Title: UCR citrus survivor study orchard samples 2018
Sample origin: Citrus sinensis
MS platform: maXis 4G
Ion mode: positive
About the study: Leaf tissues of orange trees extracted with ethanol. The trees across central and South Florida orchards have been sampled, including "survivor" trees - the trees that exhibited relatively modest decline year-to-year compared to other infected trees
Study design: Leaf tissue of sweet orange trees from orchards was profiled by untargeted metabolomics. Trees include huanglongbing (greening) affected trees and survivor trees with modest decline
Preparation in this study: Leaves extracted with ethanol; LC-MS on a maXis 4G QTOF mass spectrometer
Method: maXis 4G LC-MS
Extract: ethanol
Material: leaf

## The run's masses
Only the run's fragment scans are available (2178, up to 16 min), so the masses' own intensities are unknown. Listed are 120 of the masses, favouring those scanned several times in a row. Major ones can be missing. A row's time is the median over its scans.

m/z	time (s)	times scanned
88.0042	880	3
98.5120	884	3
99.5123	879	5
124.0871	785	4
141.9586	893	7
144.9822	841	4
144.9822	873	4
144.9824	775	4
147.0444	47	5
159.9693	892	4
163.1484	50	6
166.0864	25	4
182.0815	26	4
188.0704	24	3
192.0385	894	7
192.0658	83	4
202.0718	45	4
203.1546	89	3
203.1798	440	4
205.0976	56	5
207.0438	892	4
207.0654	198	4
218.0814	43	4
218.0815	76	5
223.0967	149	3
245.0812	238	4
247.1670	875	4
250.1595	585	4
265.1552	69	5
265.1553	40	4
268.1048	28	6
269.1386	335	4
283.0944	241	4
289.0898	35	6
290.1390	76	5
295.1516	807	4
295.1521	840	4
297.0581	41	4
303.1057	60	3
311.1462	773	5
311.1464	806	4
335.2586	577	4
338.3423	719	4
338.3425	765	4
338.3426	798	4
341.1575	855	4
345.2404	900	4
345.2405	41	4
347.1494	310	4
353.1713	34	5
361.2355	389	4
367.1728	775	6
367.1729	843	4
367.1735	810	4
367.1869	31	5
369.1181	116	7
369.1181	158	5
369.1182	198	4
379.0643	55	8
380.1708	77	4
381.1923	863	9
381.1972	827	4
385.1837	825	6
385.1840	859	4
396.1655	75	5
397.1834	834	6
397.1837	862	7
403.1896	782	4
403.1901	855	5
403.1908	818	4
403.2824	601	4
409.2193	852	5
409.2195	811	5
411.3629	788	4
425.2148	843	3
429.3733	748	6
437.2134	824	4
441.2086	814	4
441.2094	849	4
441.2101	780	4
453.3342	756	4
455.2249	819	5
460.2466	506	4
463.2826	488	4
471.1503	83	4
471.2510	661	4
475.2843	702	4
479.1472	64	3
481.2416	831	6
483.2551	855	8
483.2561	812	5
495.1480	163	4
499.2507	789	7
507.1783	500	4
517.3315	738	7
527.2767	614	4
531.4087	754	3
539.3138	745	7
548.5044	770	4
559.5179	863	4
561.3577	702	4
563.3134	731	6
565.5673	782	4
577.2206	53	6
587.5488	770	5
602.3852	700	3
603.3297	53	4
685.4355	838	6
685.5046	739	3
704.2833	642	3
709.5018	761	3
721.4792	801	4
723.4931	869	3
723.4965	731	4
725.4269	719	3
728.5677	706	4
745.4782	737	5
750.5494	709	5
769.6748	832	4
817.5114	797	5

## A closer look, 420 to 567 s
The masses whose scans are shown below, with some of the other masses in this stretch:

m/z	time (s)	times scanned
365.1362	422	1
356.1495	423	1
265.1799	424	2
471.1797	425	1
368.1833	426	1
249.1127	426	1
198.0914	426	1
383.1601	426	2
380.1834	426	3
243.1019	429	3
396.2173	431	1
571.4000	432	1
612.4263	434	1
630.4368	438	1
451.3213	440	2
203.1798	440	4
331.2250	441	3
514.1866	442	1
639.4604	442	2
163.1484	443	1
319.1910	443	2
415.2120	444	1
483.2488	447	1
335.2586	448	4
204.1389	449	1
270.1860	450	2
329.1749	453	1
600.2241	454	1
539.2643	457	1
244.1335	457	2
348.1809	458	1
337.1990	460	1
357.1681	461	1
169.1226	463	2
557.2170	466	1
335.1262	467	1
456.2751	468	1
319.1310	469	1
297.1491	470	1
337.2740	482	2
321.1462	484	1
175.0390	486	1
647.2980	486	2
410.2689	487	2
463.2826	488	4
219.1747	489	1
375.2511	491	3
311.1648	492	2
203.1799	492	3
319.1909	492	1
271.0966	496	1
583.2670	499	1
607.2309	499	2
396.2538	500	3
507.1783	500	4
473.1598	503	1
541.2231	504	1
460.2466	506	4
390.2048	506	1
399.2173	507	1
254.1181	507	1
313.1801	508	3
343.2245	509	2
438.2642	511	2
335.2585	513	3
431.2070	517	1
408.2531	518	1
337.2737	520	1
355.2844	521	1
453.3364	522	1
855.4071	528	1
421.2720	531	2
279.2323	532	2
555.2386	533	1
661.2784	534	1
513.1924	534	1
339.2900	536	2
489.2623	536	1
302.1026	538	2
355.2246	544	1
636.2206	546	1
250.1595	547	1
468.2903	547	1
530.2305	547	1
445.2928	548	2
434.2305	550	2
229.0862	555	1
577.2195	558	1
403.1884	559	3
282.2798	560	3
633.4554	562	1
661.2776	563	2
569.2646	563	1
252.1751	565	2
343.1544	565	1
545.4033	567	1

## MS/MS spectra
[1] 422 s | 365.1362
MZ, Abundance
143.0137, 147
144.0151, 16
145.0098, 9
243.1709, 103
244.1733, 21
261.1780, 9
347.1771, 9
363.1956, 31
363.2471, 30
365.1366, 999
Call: Composition C20H22NaO5+; not identified further. This ion alone may not settle the call.

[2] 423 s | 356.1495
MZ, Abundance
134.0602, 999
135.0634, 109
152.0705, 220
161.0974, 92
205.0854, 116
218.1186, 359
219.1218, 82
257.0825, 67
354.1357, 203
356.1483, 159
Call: Ion C20H22NO5+, likely [M+H]+ of C20H21NO5; structure open. Estimated probability 0.92.
Peaks:
134.0602: C8H8NO+
152.0705: C8H10NO2+
205.0854: C12H13O3+
356.1483: precursor

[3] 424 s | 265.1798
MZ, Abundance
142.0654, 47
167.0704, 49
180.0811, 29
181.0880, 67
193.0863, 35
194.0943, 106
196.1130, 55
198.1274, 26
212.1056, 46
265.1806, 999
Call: Ion C16H25O3+, likely [M+H]+ of C16H24O3; structure open.

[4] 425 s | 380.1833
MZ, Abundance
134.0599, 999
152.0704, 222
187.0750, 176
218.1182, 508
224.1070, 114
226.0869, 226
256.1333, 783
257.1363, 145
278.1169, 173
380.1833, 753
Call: Ion C21H27NNaO4+, likely [M+Na]+ of C21H27NO4; structure open. Estimated probability 0.91.
Peaks:
134.0599: C8H8NO+
152.0704: C8H10NO2+
187.0750: C12H11O2+
218.1182: C13H16NO2+
224.1070: C15H14NO+
226.0869: C14H12NO2+
256.1333: C16H18NO2+
278.1169: C18H16NO2+
380.1833: precursor
Ranked candidates for C21H27NO4 [M+Na]+:
9% C=C(C)C(Cc1c(OC)c2ccccc2n(C)c1=O)OC(=O)CC(C)C (in silico)
8% CCCCC(=O)OC1C=CC23CCN(C)c4ccc(OC)c(c42)OC3C1
83% something else

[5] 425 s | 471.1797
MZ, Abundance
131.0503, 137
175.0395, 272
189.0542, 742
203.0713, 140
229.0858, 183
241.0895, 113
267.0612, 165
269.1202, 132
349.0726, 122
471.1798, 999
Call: Ion formula probably C29H27O6+. This scan alone may not settle the call. Estimated probability 0.79.
Peaks:
175.0395: C10H7O3+
189.0542: C11H9O3+
229.0858: C14H13O3+
471.1798: precursor

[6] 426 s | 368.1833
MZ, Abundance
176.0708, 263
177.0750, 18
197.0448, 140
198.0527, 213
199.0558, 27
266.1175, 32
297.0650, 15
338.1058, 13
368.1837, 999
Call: Ion C20H27NNaO4+, likely [M+Na]+ of C20H27NO4; structure open. Estimated probability 0.78.
Peaks:
176.0708: C10H10NO2+
197.0448: C10H8NNaO2+•
198.0527: C10H9NNaO2+
266.1175: C17H16NO2+
368.1837: precursor

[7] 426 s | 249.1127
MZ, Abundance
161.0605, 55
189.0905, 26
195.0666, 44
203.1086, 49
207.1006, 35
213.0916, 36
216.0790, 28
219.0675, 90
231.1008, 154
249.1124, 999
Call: Composition C14H17O4+; not identified further.

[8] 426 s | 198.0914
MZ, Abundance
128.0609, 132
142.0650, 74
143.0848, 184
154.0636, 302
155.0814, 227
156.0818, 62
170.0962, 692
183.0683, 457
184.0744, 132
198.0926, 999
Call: Ion formula probably C13H12NO+. The call may need more than this one scan. Estimated probability 0.81.
Peaks:
142.0650: C10H8N+
143.0848: C11H11+
170.0962: C12H12N+
183.0683: C12H9NO+•
198.0926: precursor
Ranked candidates for C13H11NO [M+H]+:
50% 4-phenylbenzamide, NC(=O)c1ccc(-c2ccccc2)cc1
50% something else

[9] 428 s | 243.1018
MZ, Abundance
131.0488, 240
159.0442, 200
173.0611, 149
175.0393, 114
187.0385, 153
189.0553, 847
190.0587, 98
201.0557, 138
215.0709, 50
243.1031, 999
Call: Mass differences fit C3H6 to 201.0557, C4H8 to 187.0385, C5H8 to 175.0393.

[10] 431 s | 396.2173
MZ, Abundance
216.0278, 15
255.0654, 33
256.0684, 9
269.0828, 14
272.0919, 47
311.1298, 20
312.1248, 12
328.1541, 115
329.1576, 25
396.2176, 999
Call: Tentative formulas, best first: C24H30NO4+ 0.81. Under C24H30NO4+: fragment formulas: 328.1541 C19H22NO4+, 272.0919 C15H14NO4+, 255.0654 C15H11O4+. Mass differences fit C5H8 to 328.1541.

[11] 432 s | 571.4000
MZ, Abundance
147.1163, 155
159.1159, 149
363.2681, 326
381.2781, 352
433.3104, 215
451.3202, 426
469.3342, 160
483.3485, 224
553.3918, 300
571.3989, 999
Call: Composition C35H55O6+; not identified further. Estimated probability 0.99.
Peaks:
147.1163: C11H15+
159.1159: C12H15+
363.2681: C26H35O+
381.2781: C26H37O2+
451.3202: C30H43O3+
483.3485: C31H47O4+
571.3989: precursor

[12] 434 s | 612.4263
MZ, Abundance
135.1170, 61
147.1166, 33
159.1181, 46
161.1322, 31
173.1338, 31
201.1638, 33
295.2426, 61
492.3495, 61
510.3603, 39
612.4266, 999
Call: Ion formula probably C37H58NO6+. Estimated probability 0.59.
Peaks:
135.1170: C10H15+
147.1166: C11H15+
161.1322: C12H17+
201.1638: C15H21+
295.2426: C22H31+
612.4266: precursor

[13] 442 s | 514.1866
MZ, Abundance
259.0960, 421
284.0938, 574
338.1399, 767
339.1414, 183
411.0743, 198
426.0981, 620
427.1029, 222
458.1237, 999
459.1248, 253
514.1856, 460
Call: Ion C30H28NO7+, likely [M+H]+ of C30H27NO7; structure open. Estimated probability 0.80. Class: Quinolines and derivatives.
Peaks:
259.0960: C15H15O4+
338.1399: C20H20NO4+
411.0743: C24H13NO6+•
426.0981: C25H16NO6+
458.1237: C26H20NO7+
514.1856: precursor
Ranked candidates for C30H27NO7 [M+H]+:
15% Acrimarine H, COc1cc2oc(=O)ccc2cc1C(C=C(C)C)c1c(OC)cc2c(c1O)c(=O)c1cccc(O)c1n2C
85% something else

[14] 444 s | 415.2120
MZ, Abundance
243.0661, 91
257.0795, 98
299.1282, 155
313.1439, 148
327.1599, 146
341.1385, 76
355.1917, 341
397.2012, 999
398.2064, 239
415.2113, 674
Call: Ion C24H31O6+, likely [M+H]+ of C24H30O6; structure open. Estimated probability 0.98.
Peaks:
243.0661: C14H11O4+
299.1282: C18H19O4+
313.1439: C19H21O4+
327.1599: C20H23O4+
341.1385: C20H21O5+
355.1917: C22H27O4+
397.2012: C24H29O5+
415.2113: precursor

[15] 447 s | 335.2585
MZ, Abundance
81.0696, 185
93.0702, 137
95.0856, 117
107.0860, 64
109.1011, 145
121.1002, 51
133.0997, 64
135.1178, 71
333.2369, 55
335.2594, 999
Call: Composition C21H35O3+; not identified further. Estimated probability 1.00.
Peaks:
81.0696: C6H9+
93.0702: C7H9+
95.0856: C7H11+
107.0860: C8H11+
109.1011: C8H13+
121.1002: C9H13+
135.1178: C10H15+
335.2594: precursor
Ranked candidates for C21H34O3 [M+H]+:
7% 11-Keto-pregnanediol, CC(O)C1CCC2C3CCC4CC(O)CCC4(C)C3C(=O)CC12C
3% CC1CC(C=O)=CCC2C3(C)CCC(O)C(C)(C)C3CCC12CO
90% something else

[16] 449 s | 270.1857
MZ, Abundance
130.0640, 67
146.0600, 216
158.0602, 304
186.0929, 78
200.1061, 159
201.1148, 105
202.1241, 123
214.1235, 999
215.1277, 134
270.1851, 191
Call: Ion C18H24NO+, likely [M+H]+ of C18H23NO; structure open. Estimated probability 0.82.
Peaks:
146.0600: C9H8NO+
158.0602: C10H8NO+
200.1061: C13H14NO+
201.1148: C13H15NO+•
214.1235: C14H16NO+
270.1851: precursor

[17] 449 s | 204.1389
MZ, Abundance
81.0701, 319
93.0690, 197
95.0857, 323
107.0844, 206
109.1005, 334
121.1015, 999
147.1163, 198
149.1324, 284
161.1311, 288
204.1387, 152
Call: Ion formula probably C13H18NO+. The call may need more than this one scan. Estimated probability 0.76.
Peaks:
81.0701: C6H9+
93.0690: C7H9+
95.0857: C7H11+
109.1005: C8H13+
121.1015: C9H13+
147.1163: C11H15+
149.1324: C11H17+
204.1387: precursor

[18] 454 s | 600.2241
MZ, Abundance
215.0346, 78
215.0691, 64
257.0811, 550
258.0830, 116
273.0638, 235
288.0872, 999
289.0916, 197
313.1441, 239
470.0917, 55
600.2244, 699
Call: Ion C34H34NO9+, likely [M+H]+ of C34H33NO9; structure open. Estimated probability 0.93.
Peaks:
215.0346: C12H7O4+
257.0811: C15H13O4+
273.0638: C14H11NO5+•
288.0872: C15H14NO5+
313.1441: C19H21O4+
600.2244: precursor
Ranked candidates for C34H33NO9 [M+H]+:
14% C=CC(C)(C)c1c2c(c(O)c3ccc(=O)oc13)C(c1c(OC)cc(O)c3c(=O)c4ccc(O)c(OC)c4[nH]c13)CC(C)(C)O2 (in silico)
86% something else

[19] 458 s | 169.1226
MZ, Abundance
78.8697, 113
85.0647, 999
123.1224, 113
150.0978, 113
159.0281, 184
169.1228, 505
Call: Composition C10H17O2+; not identified further. Estimated probability 0.97.
Peaks:
85.0647: C5H9O+
169.1228: precursor

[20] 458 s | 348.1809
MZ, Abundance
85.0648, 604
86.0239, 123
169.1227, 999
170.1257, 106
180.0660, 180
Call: Ion formula probably C19H26NO5+. Estimated probability 0.85.
Peaks:
85.0648: C5H9O+
86.0239: C3H4NO2+
169.1227: C10H17O2+
180.0660: C9H10NO3+

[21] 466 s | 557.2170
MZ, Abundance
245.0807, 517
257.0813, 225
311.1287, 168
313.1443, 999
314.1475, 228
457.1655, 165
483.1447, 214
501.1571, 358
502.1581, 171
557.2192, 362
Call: Ion C33H33O8+, likely [M+H]+ of C33H32O8; structure open. Estimated probability 0.97.
Peaks:
245.0807: C14H13O4+
257.0813: C15H13O4+
311.1287: C19H19O4+
313.1443: C19H21O4+
457.1655: C28H25O6+
483.1447: C29H23O7+

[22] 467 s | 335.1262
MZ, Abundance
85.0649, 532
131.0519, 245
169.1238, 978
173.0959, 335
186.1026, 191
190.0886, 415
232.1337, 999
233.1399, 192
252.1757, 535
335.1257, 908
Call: Small ions: 85.0649 C5H9O+.

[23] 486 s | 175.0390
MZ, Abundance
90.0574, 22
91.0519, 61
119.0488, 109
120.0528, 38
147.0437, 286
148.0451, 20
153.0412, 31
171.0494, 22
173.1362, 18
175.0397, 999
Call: Composition C10H7O3+; not identified further. This scan alone may not settle the call. Estimated probability 0.98.
Peaks:
119.0488: C8H7O+
147.0437: C9H7O2+
175.0397: precursor

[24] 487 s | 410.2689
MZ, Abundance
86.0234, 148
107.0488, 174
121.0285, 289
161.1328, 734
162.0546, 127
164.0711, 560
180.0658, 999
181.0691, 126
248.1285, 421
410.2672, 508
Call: C26H36NO3+ fits the precursor's mass; [M+H]+ of C26H35NO3. Structure not assigned.
Peaks:
86.0234: C3H4NO2+
107.0488: C7H7O+
121.0285: C7H5O2+
161.1328: C12H17+
162.0546: C9H8NO2+
164.0711: C9H10NO2+
180.0658: C9H10NO3+
248.1285: C14H18NO3+
410.2672: precursor

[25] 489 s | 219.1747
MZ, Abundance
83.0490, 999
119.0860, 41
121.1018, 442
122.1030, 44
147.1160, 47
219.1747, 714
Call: Composition C15H23O+; not identified further. Estimated probability 1.00.
Peaks:
83.0490: C5H7O+
119.0860: C9H11+
121.1018: C9H13+
147.1160: C11H15+
219.1747: precursor
Ranked candidates for C15H22O [M+H]+:
43% Curlone, C=C1C=CC(C(C)CC(=O)C=C(C)C)CC1
57% something else

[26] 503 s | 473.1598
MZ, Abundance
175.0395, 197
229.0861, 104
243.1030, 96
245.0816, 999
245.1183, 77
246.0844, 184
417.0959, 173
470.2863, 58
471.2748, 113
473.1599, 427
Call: Composition C28H25O7+; not identified further. Estimated probability 0.93.
Peaks:
175.0395: C10H7O3+
229.0861: C14H13O3+
245.0816: C14H13O4+
417.0959: C24H17O7+
473.1599: precursor

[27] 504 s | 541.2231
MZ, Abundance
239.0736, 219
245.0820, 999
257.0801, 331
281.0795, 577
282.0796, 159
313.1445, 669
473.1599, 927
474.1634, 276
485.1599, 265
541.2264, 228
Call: Ion C33H33O7+, likely [M+H]+ of C33H32O7; structure open.

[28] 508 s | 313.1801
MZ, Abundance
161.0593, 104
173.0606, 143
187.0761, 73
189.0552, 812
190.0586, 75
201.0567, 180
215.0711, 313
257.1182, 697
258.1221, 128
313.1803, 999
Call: Ion C20H25O3+, likely [M+H]+ of C20H24O3; structure open. Estimated probability 0.96.
Peaks:
161.0593: C10H9O2+
173.0606: C11H9O2+
187.0761: C12H11O2+
189.0552: C11H9O3+
215.0711: C13H11O3+
257.1182: C16H17O3+
313.1803: precursor

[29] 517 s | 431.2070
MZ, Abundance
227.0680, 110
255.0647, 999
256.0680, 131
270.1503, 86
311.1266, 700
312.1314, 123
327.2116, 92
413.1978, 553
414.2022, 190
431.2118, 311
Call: Ion C24H31O7+, likely [M+H]+ of C24H30O7; structure open. Estimated probability 0.91.
Peaks:
255.0647: C15H11O4+
311.1266: C19H19O4+

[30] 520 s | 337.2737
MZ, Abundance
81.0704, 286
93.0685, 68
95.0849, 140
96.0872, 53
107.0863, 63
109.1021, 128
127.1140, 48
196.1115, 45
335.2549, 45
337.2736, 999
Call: Composition C21H37O3+; not identified further. Estimated probability 0.99.
Peaks:
81.0704: C6H9+
95.0849: C7H11+
107.0863: C8H11+
109.1021: C8H13+
337.2736: precursor
Ranked candidates for C21H36O3 [M+H]+:
26% Pregnanetriol, CC(O)C1(O)CCC2C3CCC4CC(O)CCC4(C)C3CCC21C
3% CCC1CC2C3CCC4(O)CC(O)CCC4(C)C3CCC2(C)C1O
71% something else

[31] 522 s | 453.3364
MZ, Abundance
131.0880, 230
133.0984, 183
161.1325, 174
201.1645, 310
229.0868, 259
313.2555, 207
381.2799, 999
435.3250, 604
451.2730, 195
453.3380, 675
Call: Composition C30H45O3+; not identified further. Estimated probability 1.00.
Peaks:
161.1325: C12H17+
201.1645: C15H21+
229.0868: C14H13O3+
381.2799: C26H37O2+
435.3250: C30H43O2+
453.3380: precursor

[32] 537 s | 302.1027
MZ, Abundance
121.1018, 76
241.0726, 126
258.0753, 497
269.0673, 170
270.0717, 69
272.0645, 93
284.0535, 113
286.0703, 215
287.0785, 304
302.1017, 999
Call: Composition C16H16NO5+; not identified further. Estimated probability 0.97.
Peaks:
241.0726: C14H11NO3+•
258.0753: C14H12NO4+
269.0673: C15H11NO4+•
286.0703: C15H12NO5+
287.0785: C15H13NO5+•
302.1017: precursor
Ranked candidates for C16H15NO5 [M+H]+:
21% Citpressine I, COc1cc(O)c2c(=O)c3ccc(O)c(OC)c3n(C)c2c1
13% 1,5-dihydroxy-2,3-dimethoxy-10-methyl-9-acridone, COc1cc2c(c(O)c1OC)c(=O)c1cccc(O)c1n2C
8% grandisine I, COc1cc(O)c2c(=O)c3ccc(OC)c(O)c3n(C)c2c1
4% 1,6-dihydroxy-2,3-dimethoxy-10-methylacridin-9-one, COc1cc2c(c(O)c1OC)c(=O)c1ccc(O)cc1n2C
54% something else

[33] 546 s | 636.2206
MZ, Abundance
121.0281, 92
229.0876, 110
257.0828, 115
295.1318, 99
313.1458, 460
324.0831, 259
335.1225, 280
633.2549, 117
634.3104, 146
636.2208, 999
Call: Ion formula probably C35H35NNaO9+. This ion alone may not settle the call. Estimated probability 0.65.
Peaks:
121.0281: C7H5O2+
257.0828: C18H11NO+•
295.1318: C19H19O3+
313.1458: C22H19NO+•
324.0831: C16H15NNaO5+
636.2208: precursor

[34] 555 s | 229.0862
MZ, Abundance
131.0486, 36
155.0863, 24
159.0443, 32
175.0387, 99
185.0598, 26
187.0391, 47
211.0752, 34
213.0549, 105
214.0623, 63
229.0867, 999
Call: Ion C14H13O3+, likely [M+H]+ of C14H12O3; structure open. Estimated probability 0.96.
Peaks:
131.0486: C9H7O+
155.0863: C12H11+
159.0443: C10H7O2+
175.0387: C10H7O3+
185.0598: C12H9O2+
187.0391: C11H7O3+
211.0752: C14H11O2+
213.0549: C13H9O3+
214.0623: C13H10O3+•
229.0867: precursor
Ranked candidates for C14H12O3 [M+H]+:
19% Seselin, CC1(C)C=Cc2c(ccc3ccc(=O)oc23)O1
11% Xanthyletin, CC1(C)C=Cc2cc3ccc(=O)oc3cc2O1
70% something else

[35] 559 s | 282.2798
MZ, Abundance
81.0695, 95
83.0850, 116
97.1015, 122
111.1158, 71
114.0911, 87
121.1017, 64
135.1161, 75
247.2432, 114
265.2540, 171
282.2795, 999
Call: Composition C18H36NO+; not identified further. Estimated probability 0.99. Class: Fatty Acyls.
Peaks:
81.0695: C6H9+
83.0850: C6H11+
97.1015: C7H13+
114.0911: C6H12NO+
121.1017: C9H13+
135.1161: C10H15+
282.2795: precursor

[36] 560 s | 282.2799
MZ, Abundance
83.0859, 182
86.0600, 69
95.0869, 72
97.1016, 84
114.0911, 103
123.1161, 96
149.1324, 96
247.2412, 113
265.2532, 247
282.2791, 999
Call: Tentatively the lipid FA 18:1 amide (C18H35NO, [M+H]+). Estimated probability 0.60.
Peaks:
83.0859: C6H11+
86.0600: C4H8NO+
97.1016: C7H13+
114.0911: C6H12NO+
123.1161: C9H15+
149.1324: C11H17+
247.2412: C18H31+
265.2532: C18H33O+
282.2791: precursor

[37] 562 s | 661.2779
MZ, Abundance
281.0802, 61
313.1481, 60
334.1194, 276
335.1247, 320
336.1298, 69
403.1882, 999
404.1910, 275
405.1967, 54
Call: Ion C39H42NaO8+, likely [M+Na]+ of C39H42O8; structure open. Estimated probability 0.82.
Peaks:
281.0802: C17H13O4+
334.1194: C21H18O4+•
335.1247: C19H20NaO4+
403.1882: C24H28NaO4+

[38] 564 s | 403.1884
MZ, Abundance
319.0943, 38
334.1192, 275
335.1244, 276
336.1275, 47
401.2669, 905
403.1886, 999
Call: Ion C24H28NaO4+, likely [M+Na]+ of C24H28O4; structure open.

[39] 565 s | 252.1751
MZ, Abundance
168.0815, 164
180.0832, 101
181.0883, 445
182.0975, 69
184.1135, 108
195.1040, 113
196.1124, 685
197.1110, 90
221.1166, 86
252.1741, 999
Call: Ion C18H22N+, likely [M+H]+ of C18H21N; structure open. Estimated probability 0.88.
Peaks:
168.0815: C12H10N+
181.0883: C13H11N+•
195.1040: C14H13N+•
196.1124: C14H14N+
252.1741: precursor

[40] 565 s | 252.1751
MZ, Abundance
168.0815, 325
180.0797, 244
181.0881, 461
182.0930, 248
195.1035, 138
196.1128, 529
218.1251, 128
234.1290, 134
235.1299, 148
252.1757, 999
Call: Ion C18H22N+, likely [M+H]+ of C18H21N; structure open.

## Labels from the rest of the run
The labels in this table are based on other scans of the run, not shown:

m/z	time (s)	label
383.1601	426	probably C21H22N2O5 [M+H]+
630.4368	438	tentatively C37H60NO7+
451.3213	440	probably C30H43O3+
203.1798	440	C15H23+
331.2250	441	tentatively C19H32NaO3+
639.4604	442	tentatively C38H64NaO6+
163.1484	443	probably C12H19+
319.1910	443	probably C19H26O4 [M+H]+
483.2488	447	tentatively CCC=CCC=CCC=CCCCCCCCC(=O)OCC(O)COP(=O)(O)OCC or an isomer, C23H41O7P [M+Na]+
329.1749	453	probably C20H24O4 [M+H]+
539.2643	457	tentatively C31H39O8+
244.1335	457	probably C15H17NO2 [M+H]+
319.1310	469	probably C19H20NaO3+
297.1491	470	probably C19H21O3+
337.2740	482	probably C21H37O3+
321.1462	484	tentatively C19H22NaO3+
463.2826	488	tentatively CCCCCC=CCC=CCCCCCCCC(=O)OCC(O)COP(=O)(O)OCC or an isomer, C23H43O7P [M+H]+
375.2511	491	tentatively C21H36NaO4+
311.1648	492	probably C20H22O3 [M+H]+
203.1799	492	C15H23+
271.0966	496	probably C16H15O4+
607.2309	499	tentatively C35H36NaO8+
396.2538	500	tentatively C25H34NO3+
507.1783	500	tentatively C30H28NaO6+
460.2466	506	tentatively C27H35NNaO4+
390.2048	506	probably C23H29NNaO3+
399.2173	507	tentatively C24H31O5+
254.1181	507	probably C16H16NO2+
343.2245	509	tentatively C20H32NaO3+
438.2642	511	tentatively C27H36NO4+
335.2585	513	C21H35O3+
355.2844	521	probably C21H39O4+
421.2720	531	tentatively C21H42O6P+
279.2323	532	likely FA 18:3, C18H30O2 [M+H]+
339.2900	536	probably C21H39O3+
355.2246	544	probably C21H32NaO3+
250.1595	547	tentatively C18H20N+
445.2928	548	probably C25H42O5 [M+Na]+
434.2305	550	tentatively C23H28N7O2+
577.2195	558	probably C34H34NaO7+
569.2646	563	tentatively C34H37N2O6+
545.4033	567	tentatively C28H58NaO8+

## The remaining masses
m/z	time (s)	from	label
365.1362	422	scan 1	probably C20H22NaO5+
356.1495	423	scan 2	probably C20H21NO5 [M+H]+
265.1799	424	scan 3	probably C16H24O3 [M+H]+
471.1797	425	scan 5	tentatively C29H27O6+
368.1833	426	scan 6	probably C20H27NO4 [M+Na]+
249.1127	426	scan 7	probably C14H17O4+
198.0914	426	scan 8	tentatively C13H12NO+
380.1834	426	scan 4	probably C21H27NO4 [M+Na]+
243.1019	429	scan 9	unknown
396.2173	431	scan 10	unknown
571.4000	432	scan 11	C35H55O6+
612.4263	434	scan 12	tentatively C37H58NO6+
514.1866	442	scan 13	probably C30H27NO7 [M+H]+
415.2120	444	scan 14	probably C24H30O6 [M+H]+
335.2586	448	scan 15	C21H35O3+
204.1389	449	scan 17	tentatively C13H18NO+
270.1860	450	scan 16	probably C18H23NO [M+H]+
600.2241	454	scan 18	probably C34H33NO9 [M+H]+
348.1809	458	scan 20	tentatively C19H26NO5+
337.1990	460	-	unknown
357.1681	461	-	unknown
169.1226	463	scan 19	C10H17O2+
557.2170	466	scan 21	probably C33H32O8 [M+H]+
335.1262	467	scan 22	unknown
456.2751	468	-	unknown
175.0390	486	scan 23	probably C10H7O3+
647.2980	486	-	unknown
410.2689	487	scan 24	probably C26H35NO3 [M+H]+
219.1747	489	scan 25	C15H23O+
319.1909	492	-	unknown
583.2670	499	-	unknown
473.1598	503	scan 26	C28H25O7+
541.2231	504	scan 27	probably C33H32O7 [M+H]+
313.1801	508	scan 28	probably C20H24O3 [M+H]+
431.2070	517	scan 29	probably C24H30O7 [M+H]+
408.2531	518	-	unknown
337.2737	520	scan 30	C21H37O3+
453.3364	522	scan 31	C30H45O3+
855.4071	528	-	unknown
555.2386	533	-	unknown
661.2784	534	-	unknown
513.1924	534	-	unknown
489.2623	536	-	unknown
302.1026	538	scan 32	C16H16NO5+
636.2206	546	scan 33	tentatively C35H35NNaO9+
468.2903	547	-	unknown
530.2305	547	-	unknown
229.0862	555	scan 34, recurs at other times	probably C14H12O3 [M+H]+ (perhaps background, or a peak's tail)
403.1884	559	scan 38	probably C24H28O4 [M+Na]+
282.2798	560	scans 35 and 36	tentatively FA 18:1 amide, C18H35NO [M+H]+, usually a lab contaminant
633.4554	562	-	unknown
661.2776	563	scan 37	probably C39H42O8 [M+Na]+
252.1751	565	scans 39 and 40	probably C18H21N [M+H]+
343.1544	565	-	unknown